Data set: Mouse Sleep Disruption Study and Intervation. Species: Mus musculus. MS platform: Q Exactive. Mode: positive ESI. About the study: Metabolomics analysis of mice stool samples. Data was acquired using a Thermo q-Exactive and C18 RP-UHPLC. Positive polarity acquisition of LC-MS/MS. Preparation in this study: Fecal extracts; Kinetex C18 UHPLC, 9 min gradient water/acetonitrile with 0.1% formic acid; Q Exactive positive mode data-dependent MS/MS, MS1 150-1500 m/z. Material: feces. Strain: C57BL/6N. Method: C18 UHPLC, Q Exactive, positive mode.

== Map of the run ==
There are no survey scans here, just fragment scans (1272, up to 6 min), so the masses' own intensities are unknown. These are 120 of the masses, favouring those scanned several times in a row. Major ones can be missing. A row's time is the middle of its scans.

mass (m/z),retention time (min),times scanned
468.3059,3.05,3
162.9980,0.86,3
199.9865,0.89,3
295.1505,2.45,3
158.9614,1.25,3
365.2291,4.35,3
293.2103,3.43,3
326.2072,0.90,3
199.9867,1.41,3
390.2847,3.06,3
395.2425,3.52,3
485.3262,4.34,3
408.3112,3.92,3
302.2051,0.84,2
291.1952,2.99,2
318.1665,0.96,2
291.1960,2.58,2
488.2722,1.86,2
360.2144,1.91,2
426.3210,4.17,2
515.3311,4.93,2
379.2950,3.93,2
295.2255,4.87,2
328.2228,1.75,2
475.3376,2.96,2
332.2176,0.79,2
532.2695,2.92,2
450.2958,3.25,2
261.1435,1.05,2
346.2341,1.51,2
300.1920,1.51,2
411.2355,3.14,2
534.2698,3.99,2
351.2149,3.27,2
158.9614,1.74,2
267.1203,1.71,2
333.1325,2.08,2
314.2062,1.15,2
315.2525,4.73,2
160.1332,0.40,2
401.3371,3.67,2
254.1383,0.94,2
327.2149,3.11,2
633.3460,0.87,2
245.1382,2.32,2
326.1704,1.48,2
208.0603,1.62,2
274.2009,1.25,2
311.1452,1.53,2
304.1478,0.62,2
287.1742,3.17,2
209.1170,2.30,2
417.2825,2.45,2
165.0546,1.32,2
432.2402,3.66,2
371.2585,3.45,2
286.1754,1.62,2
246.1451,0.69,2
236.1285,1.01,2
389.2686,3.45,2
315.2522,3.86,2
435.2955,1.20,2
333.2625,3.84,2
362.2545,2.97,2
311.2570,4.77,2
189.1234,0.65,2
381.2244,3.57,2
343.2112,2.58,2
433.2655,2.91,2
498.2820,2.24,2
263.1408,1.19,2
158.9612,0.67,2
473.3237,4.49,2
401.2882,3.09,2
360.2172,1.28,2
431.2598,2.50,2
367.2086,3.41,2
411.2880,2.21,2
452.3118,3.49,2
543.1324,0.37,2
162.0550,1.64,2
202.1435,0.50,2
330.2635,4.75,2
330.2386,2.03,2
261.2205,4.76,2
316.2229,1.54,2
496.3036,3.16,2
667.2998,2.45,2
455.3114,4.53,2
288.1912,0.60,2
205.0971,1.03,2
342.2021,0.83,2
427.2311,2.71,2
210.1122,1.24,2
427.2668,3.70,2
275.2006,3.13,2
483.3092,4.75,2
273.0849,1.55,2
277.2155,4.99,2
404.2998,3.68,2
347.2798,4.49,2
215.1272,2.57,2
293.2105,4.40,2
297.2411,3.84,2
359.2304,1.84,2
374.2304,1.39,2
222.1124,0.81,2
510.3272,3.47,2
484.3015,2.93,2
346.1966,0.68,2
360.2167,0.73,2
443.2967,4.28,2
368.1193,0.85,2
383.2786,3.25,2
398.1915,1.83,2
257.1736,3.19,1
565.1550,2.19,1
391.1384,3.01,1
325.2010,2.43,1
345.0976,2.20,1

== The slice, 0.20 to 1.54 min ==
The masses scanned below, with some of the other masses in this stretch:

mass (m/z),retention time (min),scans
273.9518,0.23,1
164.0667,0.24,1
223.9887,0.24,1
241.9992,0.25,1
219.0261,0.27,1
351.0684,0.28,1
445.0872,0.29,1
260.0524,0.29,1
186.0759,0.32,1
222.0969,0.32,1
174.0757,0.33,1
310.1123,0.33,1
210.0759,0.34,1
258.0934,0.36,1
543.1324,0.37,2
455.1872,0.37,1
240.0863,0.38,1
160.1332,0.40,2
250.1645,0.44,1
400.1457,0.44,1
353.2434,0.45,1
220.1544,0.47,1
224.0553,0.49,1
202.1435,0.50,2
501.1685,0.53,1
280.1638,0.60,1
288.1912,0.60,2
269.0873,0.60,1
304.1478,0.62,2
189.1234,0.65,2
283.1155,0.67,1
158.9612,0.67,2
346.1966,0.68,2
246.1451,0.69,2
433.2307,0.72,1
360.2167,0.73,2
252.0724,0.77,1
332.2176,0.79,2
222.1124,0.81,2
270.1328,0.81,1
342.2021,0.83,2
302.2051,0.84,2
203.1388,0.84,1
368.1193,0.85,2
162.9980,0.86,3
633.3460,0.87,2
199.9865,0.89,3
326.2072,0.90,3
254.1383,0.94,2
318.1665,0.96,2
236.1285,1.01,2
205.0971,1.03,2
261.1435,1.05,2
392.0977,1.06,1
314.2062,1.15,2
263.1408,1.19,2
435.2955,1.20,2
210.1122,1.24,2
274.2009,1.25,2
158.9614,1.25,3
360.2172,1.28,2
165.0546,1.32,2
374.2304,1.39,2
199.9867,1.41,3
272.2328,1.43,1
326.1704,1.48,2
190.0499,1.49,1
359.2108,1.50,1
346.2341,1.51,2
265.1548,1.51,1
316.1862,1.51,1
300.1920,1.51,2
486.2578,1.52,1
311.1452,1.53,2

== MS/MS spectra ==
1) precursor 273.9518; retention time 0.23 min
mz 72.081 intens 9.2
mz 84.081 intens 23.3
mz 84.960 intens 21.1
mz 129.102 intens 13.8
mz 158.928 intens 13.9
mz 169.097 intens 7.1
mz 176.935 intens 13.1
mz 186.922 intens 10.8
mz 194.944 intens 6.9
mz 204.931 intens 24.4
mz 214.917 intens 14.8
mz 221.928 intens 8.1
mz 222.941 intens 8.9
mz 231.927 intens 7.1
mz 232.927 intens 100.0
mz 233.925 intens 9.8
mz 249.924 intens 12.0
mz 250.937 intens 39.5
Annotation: Likely inorganic or metal-containing ion.

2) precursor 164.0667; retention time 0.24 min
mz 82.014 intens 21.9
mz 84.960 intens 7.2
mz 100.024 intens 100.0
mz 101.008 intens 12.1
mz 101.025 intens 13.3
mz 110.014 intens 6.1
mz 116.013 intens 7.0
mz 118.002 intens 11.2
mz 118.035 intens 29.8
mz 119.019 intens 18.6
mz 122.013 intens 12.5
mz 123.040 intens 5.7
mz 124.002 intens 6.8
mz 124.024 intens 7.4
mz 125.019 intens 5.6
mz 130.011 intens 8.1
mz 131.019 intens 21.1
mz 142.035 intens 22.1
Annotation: Probably not a sample metabolite as such: magnesium adduct ion, MgC6H10N3O+.

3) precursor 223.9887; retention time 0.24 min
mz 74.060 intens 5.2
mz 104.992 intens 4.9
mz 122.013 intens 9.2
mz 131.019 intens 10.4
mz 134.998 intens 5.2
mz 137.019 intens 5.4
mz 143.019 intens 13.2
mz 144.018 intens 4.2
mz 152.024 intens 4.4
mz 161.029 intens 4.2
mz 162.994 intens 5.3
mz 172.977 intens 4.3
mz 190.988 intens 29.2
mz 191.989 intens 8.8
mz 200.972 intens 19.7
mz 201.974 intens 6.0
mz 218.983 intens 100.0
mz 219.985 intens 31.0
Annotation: Likely metal adduct ion.

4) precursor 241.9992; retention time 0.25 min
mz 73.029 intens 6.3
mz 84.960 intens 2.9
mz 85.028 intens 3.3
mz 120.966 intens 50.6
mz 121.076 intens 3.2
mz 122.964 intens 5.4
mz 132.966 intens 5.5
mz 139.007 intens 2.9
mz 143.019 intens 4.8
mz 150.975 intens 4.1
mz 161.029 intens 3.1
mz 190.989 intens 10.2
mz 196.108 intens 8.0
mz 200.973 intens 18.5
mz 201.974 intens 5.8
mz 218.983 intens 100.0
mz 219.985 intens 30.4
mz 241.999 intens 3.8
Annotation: Likely inorganic or metal-containing ion. This scan alone may not settle the call.

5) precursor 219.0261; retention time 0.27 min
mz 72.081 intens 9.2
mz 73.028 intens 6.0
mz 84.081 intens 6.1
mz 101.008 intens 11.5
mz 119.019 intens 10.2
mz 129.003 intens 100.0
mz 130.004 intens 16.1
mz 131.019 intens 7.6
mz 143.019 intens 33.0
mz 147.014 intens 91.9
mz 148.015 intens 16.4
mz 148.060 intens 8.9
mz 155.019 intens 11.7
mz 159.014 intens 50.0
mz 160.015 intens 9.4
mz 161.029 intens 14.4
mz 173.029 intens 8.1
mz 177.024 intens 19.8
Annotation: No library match. No formula scored well. Fragments with one fitting formula: 73.028 C3H5O2+.

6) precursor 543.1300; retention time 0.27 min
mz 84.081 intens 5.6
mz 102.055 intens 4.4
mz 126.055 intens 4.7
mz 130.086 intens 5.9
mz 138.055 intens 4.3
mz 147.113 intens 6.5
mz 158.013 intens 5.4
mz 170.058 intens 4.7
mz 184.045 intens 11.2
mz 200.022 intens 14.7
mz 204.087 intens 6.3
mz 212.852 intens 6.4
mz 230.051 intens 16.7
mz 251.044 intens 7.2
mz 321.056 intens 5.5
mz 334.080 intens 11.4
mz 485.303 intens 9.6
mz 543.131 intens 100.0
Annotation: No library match. No formula scored well. Fragments with one fitting formula: 102.055 C4H8NO2+, 84.081 C5H10N+.

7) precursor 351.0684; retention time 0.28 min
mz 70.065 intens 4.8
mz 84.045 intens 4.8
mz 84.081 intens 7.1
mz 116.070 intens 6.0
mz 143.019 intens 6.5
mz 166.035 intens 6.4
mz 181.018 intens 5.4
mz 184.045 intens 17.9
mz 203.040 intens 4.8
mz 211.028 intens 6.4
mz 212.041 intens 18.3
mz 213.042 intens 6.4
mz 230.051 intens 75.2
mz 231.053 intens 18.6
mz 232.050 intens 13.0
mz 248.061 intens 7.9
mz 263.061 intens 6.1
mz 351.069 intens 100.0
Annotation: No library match. No formula scored well. Fragments with one fitting formula: 116.070 C5H10NO2+, 84.081 C5H10N+, 84.045 C4H6NO+, 70.065 C4H8N+.

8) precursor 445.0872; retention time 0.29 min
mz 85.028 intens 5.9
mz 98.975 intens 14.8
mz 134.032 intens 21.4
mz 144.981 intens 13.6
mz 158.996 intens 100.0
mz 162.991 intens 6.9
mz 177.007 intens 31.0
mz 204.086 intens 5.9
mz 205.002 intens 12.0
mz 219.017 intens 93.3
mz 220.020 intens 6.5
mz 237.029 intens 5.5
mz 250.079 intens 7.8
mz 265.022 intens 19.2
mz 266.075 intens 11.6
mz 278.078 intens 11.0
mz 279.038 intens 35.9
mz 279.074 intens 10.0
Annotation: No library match. No formula scored well. Mass differences fit C6H12O6 to 265.022. Fragments with one fitting formula: 85.028 C4H5O2+.

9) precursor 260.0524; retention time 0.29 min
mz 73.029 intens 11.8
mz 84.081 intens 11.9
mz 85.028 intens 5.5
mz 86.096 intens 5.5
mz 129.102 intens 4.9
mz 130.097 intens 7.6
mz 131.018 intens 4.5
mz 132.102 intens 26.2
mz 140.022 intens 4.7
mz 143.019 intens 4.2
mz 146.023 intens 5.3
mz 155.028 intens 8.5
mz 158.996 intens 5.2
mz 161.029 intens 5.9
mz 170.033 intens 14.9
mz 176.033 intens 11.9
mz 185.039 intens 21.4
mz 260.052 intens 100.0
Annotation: Ion formula probably C6H15NO8P+. This spectrum alone may not be enough to confirm it.

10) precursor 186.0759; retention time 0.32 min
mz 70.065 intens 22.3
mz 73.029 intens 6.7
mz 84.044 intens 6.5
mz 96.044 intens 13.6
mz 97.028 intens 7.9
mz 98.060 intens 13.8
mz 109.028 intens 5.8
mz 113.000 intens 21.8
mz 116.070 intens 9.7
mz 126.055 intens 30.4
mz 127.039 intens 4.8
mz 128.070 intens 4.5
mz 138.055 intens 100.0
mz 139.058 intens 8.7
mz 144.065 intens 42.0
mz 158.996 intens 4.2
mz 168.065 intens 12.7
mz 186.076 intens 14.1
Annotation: The ion is C8H12NO4+. May be an in-source fragment.
Peaks:
  186.076 C8H12NO4+ precursor
  168.065 C8H10NO3+
  144.065 C6H10NO3+
  138.055 C7H8NO2+
  128.070 C6H10NO2+
  127.039 C6H7O3+
  126.055 C6H8NO2+
  116.070 C5H10NO2+
  109.028 C6H5O2+
  98.060 C5H8NO+
  97.028 C5H5O2+
  96.044 C5H6NO+
  84.044 C4H6NO+
  73.029 C3H5O2+
  70.065 C4H8N+

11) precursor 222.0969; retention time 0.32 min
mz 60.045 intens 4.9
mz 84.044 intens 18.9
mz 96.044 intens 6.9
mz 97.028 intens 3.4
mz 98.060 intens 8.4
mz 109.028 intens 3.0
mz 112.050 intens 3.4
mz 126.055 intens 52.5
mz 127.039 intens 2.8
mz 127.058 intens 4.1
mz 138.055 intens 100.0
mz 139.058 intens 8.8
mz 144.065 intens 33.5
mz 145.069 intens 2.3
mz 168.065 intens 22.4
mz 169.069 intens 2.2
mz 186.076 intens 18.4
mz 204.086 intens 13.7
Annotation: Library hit: N-acetylglucosamine; C8H15NO6; [M+H]+; C1(O)OC(CO)C(O)C(O)C1NC(C)=O. The spectrum does not separate it from N-Acetyl-D-Mannosamine (CC(O)=NC(C=O)C(O)C(O)C(O)CO). Class: Organooxygen compounds.
Peaks:
  204.086 C8H14NO5+
  186.076 C8H12NO4+
  168.065 C8H10NO3+
  144.065 C6H10NO3+
  138.055 C7H8NO2+
  127.039 C6H7O3+
  126.055 C6H8NO2+
  109.028 C6H5O2+
  98.060 C5H8NO+
  97.028 C5H5O2+
  96.044 C5H6NO+
  84.044 C4H6NO+
  60.045 C2H6NO+

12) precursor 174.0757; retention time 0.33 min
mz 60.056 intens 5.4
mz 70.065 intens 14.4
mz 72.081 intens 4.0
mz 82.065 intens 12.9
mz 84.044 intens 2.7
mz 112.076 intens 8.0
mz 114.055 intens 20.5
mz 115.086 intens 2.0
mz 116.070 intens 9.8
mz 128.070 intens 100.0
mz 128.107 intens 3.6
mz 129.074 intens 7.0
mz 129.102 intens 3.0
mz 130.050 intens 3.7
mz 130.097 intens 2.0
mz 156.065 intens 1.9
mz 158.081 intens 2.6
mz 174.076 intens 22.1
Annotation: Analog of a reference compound (O=C(O)CC(C(=O)O)N1CCCC1C(=O)O); mass difference -58.0055, -C2H2O2. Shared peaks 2, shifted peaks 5. So [M+H]+ of C7H11NO4. Treat the relationship as a lead only.
Peaks:
  174.076 C7H12NO4+ precursor
  128.070 C6H10NO2+
  114.055 C5H8NO2+
  70.065 C4H8N+

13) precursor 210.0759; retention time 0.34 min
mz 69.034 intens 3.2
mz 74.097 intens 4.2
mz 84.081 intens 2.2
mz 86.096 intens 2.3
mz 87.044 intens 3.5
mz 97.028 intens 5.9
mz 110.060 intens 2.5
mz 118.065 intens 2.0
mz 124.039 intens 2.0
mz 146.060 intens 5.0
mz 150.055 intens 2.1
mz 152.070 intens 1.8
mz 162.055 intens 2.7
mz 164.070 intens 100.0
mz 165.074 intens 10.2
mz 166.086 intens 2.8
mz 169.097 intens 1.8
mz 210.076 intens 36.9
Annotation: Ion C10H12NO4+, likely [M+H]+ of C10H11NO4; structure open.
Peaks:
  210.076 C10H12NO4+ precursor
  164.070 C9H10NO2+
  146.060 C9H8NO+
  97.028 C5H5O2+

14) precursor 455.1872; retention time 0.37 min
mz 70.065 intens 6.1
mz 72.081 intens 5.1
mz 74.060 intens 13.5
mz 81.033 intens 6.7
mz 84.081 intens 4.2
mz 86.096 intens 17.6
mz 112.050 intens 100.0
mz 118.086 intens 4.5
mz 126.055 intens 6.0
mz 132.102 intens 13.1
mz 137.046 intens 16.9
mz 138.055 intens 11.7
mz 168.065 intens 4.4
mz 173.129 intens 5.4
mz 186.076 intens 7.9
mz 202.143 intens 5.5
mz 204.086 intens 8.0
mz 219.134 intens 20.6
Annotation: The ion is C18H27N6O8+.
Peaks:
  204.086 C8H14NO5+
  202.143 C10H20NO3+
  186.076 C8H12NO4+
  173.129 C8H17N2O2+
  168.065 C8H10NO3+
  138.055 C7H8NO2+
  137.046 C5H5N4O+
  132.102 C6H14NO2+
  126.055 C6H8NO2+
  118.086 C5H12NO2+
  112.050 C4H6N3O+
  86.096 C5H12N+
  84.081 C5H10N+
  81.033 C5H5O+
  74.060 C3H8NO+
  72.081 C4H10N+
  70.065 C4H8N+

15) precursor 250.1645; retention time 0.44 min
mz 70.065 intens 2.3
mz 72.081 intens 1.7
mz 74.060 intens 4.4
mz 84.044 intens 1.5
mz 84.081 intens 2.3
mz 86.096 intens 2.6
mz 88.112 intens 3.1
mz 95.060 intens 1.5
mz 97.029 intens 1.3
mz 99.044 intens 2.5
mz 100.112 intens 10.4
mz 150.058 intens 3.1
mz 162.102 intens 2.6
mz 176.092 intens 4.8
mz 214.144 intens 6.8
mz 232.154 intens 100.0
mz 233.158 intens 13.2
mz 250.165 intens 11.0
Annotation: Ion C11H24NO5+, likely [M+H]+ of C11H23NO5; structure open. Class: Organooxygen compounds.
Chance of each structure for C11H23NO5 [M+H]+:
  3,4,5,6-tetrahydroxy-2-(pentylamino)hexanal, CCCCCNC(C=O)C(O)C(O)C(O)CO: 0.09
  CC(C)CCNCC1OC(O)(CO)C(O)C1O: 0.04
  CC(C)CCNC(C=O)C(O)C(O)C(O)CO (in silico): 0.03
  something else: 0.84
Peaks:
  250.165 C11H24NO5+ precursor
  232.154 C11H22NO4+
  214.144 C11H20NO3+
  176.092 C7H14NO4+
  100.112 C6H14N+
  74.060 C3H8NO+

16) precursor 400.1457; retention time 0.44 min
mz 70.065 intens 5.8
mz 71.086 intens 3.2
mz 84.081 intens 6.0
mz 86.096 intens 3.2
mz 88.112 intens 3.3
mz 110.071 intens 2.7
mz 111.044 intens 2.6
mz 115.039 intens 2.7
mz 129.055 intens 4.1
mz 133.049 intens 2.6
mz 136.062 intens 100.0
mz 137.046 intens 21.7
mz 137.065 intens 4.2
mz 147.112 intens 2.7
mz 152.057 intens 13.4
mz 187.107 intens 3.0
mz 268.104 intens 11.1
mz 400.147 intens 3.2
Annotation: Ion C15H22N5O8+, likely [M+H]+ of C15H21N5O8; structure open. Class: Purine nucleosides.
Chance of each structure for C15H21N5O8 [M+H]+:
  Nc1ncnc2c1ncn2C1OC(COC2OC(CO)C(O)C2O)C(O)C1O: 0.15
  Nc1ncnc2c1ncn2C1OC(CO)C(O)C1OC1OC(CO)C(O)C1O: 0.11
  Nc1ncnc2c1ncn2C1OC(CO)C(OC2OC(CO)C(O)C2O)C1O: 0.04
  Nc1ncnc2c1ncn2C1OC(COC2OCC(O)C(O)C2O)C(O)C1O: 0.04
  OCC1OC(Nc2ncnc3c2ncn3C2OC(CO)C(O)C2O)C(O)C1O: 0.03
  something else: 0.63
Peaks:
  400.147 C15H22N5O8+ precursor
  268.104 C10H14N5O4+
  152.057 C5H6N5O+
  137.046 C5H5N4O+
  136.062 C5H6N5+
  129.055 C6H9O3+
  84.081 C5H10N+
  70.065 C4H8N+

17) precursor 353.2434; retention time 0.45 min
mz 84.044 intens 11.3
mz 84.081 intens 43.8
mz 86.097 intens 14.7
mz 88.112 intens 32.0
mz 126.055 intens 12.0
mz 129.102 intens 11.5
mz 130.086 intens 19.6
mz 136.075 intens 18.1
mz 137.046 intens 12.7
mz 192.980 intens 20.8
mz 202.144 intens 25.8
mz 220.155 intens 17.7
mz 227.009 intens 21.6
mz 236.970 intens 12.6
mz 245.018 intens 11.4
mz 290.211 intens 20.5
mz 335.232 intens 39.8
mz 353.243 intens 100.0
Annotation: The ion is C19H33N2O4+.
Peaks:
  353.243 C19H33N2O4+ precursor
  335.232 C19H31N2O3+
  290.211 C18H28NO2+
  220.155 C10H22NO4+
  202.144 C10H20NO3+
  137.046 C7H7NO2+•
  136.075 C8H10NO+
  130.086 C6H12NO2+
  129.102 C6H13N2O+
  126.055 C6H8NO2+
  88.112 C5H14N+
  86.097 C5H12N+
  84.081 C5H10N+
  84.044 C4H6NO+

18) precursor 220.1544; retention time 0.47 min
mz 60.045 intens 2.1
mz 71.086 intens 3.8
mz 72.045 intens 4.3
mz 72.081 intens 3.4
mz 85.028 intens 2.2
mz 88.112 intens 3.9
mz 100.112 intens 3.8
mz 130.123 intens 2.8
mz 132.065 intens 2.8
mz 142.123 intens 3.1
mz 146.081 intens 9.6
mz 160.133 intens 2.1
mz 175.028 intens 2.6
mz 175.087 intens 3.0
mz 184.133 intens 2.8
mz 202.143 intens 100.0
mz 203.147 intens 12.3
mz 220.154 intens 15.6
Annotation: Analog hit: a known compound | CCCC(C)NC(C=O)C(O)C(O)C(O)CO | [M+H]+ | delta -30.0106 | -CH2O. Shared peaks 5, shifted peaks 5. Likely C10H21NO4, observed as [M+H]+. The scaffold is a hypothesis.
Peaks:
  220.154 C10H22NO4+ precursor
  202.143 C10H20NO3+
  184.133 C10H18NO2+
  142.123 C8H16NO+
  132.065 C5H10NO3+
  130.123 C7H16NO+
  100.112 C6H14N+
  85.028 C4H5O2+
  72.045 C3H6NO+
  71.086 C5H11+
  60.045 C2H6NO+

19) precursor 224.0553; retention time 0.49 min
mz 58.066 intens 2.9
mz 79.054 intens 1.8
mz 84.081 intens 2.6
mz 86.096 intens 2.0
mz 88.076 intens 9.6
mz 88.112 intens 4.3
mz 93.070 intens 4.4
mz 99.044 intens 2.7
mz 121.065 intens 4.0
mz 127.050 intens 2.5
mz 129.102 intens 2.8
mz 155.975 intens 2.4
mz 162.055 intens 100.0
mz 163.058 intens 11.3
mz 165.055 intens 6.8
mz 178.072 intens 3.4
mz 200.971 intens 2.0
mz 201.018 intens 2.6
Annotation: Ion C10H10NO5+, likely [M+H]+ of C10H9NO5; structure open.
Chance of each structure for C10H9NO5 [M+H]+:
  2,3-dihydro-3,5-dihydroxy-2-oxo-3-indoleacetic acid, O=C(O)CC1(O)C(=O)Nc2ccc(O)cc21: 0.40
  CC1(OC(=O)O)CC2=CC(=O)C(=O)C=C2N1: 0.05
  4,6-dihydroxy-2-oxo-1,3-dihydroquinoline-4-carboxylic acid, O=C1CC(O)(C(=O)O)c2cc(O)ccc2N1: 0.04
  something else: 0.51
Peaks:
  165.055 C9H9O3+
  162.055 C9H8NO2+
  93.070 C7H9+

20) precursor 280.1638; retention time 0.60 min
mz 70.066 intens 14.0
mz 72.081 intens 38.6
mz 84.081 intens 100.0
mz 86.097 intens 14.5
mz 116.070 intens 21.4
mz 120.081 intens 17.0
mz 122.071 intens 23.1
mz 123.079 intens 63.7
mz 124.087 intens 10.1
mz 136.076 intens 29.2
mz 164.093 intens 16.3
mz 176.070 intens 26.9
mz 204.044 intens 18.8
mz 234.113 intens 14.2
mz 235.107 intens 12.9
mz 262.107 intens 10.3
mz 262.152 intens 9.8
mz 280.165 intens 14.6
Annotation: The ion is C14H22N3O3+.
Peaks:
  280.165 C14H22N3O3+ precursor
  235.107 C12H15N2O3+
  234.113 C13H16NO3+
  176.070 C10H10NO2+
  136.076 C8H10NO+
  124.087 C6H10N3+
  123.079 C6H9N3+•
  122.071 C6H8N3+
  120.081 C8H10N+
  116.070 C5H10NO2+
  86.097 C5H12N+
  84.081 C5H10N+
  72.081 C4H10N+
  70.066 C4H8N+

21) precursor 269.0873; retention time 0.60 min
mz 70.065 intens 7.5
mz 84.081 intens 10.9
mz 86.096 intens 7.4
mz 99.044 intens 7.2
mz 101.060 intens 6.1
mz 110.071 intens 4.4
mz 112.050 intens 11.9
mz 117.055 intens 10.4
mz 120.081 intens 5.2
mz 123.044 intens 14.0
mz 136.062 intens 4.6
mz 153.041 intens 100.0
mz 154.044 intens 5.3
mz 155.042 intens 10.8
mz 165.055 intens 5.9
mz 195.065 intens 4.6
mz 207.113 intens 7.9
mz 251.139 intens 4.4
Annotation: Ion C10H13N4O5+, likely [M+H]+ of C10H12N4O5; structure open. Class: Purine nucleosides.
Peaks:
  153.041 C5H5N4O2+
  123.044 C7H7O2+
  120.081 C8H10N+
  117.055 C5H9O3+
  112.050 C4H6N3O+
  110.071 C5H8N3+
  101.060 C5H9O2+
  99.044 C5H7O2+
  84.081 C5H10N+
  70.065 C4H8N+

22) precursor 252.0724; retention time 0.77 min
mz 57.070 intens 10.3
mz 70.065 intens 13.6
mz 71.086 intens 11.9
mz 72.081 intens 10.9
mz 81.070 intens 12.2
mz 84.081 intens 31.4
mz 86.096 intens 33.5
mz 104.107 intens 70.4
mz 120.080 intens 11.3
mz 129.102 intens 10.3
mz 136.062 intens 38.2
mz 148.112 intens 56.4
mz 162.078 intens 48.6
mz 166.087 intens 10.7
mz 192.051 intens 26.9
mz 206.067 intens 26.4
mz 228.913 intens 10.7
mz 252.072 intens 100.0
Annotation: Ion C9H10N5O4+, likely [M+H]+ of C9H9N5O4; structure open.

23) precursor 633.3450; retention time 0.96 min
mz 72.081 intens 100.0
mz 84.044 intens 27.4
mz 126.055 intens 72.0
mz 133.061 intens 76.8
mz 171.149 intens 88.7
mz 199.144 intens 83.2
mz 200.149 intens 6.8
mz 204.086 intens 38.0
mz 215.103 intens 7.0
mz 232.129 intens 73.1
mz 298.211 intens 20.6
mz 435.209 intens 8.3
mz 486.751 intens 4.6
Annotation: Ion C27H49N6O11+, likely [M+H]+ of C27H48N6O11; structure open. Class: Saccharolipids.
Chance of each structure for C27H48N6O11 [M+H]+:
  CC(=O)NC1C(NC(=O)CC(NC(=O)C(NC(=O)C(NC(=O)C(N)C(C)C)C(C)C)C(C)C)C(=O)O)OC(CO)C(O)C1O (in silico): 0.19
  something else: 0.81
Peaks:
  435.209 C17H31N4O9+
  298.211 C15H28N3O3+
  232.129 C9H18N3O4+
  204.086 C8H14NO5+
  199.144 C10H19N2O2+
  171.149 C9H19N2O+
  133.061 C4H9N2O3+
  126.055 C6H8NO2+
  84.044 C4H6NO+
  72.081 C4H10N+

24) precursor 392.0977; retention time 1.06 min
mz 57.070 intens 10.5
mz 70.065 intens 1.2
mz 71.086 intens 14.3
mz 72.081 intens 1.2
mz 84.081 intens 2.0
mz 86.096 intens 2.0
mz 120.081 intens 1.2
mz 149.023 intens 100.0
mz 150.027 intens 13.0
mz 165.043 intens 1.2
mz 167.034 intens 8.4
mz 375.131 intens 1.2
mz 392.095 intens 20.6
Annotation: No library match. No formula scored well. Fragments with one fitting formula: 71.086 C5H11+, 57.070 C4H9+.

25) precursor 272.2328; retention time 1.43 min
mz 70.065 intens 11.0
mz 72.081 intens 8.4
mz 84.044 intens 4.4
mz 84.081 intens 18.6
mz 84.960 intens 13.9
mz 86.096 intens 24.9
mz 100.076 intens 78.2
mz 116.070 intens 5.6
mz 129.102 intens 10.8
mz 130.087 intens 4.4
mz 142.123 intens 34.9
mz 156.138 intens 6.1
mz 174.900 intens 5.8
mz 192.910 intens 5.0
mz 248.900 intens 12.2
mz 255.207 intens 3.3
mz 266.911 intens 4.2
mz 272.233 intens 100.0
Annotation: The ion is C14H30N3O2+.
Peaks:
  272.233 C14H30N3O2+ precursor
  255.207 C14H27N2O2+
  156.138 C9H18NO+
  142.123 C8H16NO+
  130.087 C6H12NO2+
  129.102 C6H13N2O+
  116.070 C5H10NO2+
  100.076 C5H10NO+
  86.096 C5H12N+
  84.081 C5H10N+
  84.044 C4H6NO+
  72.081 C4H10N+
  70.065 C4H8N+

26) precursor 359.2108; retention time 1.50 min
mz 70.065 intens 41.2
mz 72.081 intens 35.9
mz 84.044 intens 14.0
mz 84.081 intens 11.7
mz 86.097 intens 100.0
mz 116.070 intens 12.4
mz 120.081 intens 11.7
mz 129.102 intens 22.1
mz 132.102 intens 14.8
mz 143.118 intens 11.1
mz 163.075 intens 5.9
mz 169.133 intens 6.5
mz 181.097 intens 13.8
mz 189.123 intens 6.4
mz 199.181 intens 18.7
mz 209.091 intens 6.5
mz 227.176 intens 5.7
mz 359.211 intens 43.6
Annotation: Ion formula probably C16H31N4O3S+.
Peaks:
  359.211 C16H31N4O3S+ precursor
  227.176 C12H23N2O2+
  209.091 C10H13N2O3+
  199.181 C11H23N2O+
  189.123 C8H17N2O3+
  181.097 C9H13N2O2+
  169.133 C9H17N2O+
  163.075 C10H11O2+
  143.118 C7H15N2O+
  132.102 C6H14NO2+
  129.102 C6H13N2O+
  120.081 C8H10N+
  116.070 C5H10NO2+
  86.097 C5H12N+
  84.081 C5H10N+
  84.044 C4H6NO+
  72.081 C4H10N+
  70.065 C4H8N+

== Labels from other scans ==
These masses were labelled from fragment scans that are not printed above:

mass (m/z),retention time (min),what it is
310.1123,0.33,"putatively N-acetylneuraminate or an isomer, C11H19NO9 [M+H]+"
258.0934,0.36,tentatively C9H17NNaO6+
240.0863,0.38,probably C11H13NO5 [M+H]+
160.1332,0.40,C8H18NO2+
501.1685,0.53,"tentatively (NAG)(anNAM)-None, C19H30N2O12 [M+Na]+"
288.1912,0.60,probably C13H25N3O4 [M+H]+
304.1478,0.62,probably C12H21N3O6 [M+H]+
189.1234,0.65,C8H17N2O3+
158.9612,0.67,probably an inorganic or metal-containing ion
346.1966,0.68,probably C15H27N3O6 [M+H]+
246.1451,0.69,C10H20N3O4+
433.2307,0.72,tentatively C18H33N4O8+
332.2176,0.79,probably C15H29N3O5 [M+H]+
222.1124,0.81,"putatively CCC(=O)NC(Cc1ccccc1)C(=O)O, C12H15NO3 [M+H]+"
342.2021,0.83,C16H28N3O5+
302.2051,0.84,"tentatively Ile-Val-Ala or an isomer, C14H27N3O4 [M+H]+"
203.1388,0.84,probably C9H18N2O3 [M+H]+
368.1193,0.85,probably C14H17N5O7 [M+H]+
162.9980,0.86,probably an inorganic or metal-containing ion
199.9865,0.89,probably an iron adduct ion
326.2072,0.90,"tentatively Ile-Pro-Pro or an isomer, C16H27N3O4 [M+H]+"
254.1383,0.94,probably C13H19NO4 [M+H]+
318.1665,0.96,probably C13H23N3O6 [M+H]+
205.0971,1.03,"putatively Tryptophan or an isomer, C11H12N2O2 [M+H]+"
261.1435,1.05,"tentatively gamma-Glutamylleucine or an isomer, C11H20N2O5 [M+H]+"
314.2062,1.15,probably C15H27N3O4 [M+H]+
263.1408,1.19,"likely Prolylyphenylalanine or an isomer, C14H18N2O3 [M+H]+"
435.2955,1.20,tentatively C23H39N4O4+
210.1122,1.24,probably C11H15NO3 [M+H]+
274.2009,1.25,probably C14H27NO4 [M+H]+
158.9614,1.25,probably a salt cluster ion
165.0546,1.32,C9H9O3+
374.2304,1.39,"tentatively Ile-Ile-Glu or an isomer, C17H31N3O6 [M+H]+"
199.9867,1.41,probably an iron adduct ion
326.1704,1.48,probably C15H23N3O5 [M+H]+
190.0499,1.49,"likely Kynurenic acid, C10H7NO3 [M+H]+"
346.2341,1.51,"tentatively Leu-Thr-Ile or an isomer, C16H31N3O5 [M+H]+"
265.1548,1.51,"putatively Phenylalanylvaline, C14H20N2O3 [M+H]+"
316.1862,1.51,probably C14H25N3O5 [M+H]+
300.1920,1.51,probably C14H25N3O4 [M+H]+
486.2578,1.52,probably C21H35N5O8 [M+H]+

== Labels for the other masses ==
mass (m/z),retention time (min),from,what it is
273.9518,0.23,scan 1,probably an inorganic or metal-containing ion
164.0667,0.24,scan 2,probably a magnesium adduct ion
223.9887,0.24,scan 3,probably a metal adduct ion
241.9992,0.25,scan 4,probably an inorganic or metal-containing ion
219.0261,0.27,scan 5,not assigned
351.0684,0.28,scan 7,not assigned
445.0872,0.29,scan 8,not assigned
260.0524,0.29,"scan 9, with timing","tentatively C6H15NO8P+, though it may just be [M+K]+ of the molecule that gives 222.0969 (putatively N-acetylglucosamine or an isomer)"
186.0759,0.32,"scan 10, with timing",probably [M+H-2H2O]+ of the molecule that gives 222.0969 (putatively N-acetylglucosamine or an isomer)
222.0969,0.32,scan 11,"putatively N-acetylglucosamine or an isomer, C8H15NO6 [M+H]+"
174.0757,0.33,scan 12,probably C7H11NO4 [M+H]+
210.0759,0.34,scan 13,probably C10H11NO4 [M+H]+
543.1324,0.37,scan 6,not assigned
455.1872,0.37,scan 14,C18H27N6O8+
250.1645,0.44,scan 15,probably C11H23NO5 [M+H]+
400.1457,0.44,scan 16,probably C15H21N5O8 [M+H]+
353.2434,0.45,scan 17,C19H33N2O4+
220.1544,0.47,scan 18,probably C10H21NO4 [M+H]+
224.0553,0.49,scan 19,probably C10H9NO5 [M+H]+
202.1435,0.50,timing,probably [M+H-H2O]+ of the molecule that gives 220.1544 (C10H21NO4)
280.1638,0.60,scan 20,C14H22N3O3+
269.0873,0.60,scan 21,probably C10H12N4O5 [M+H]+
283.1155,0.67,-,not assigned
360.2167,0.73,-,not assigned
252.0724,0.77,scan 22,probably C9H9N5O4 [M+H]+
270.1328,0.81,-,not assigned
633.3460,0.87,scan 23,probably C27H48N6O11 [M+H]+
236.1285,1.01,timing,probably [M+H-H2O]+ of the molecule that gives 254.1383 (C13H19NO4)
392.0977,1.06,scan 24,not assigned
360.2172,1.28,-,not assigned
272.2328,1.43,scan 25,C14H30N3O2+
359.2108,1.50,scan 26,tentatively C16H31N4O3S+
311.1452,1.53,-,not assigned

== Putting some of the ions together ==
- At 0.32 min, 2 masses probably come from one molecule, putatively N-acetylglucosamine or an isomer (C8H15NO6): 222.0969 [M+H]+ and 186.0759 [M+H-2H2O]+.
- At 0.47 min, 2 masses probably come from one molecule, C10H21NO4: 220.1544 [M+H]+ and 202.1435 [M+H-H2O]+.
- At 0.94 min, 2 masses probably come from one molecule, C13H19NO4: 254.1383 [M+H]+ and 236.1285 [M+H-H2O]+.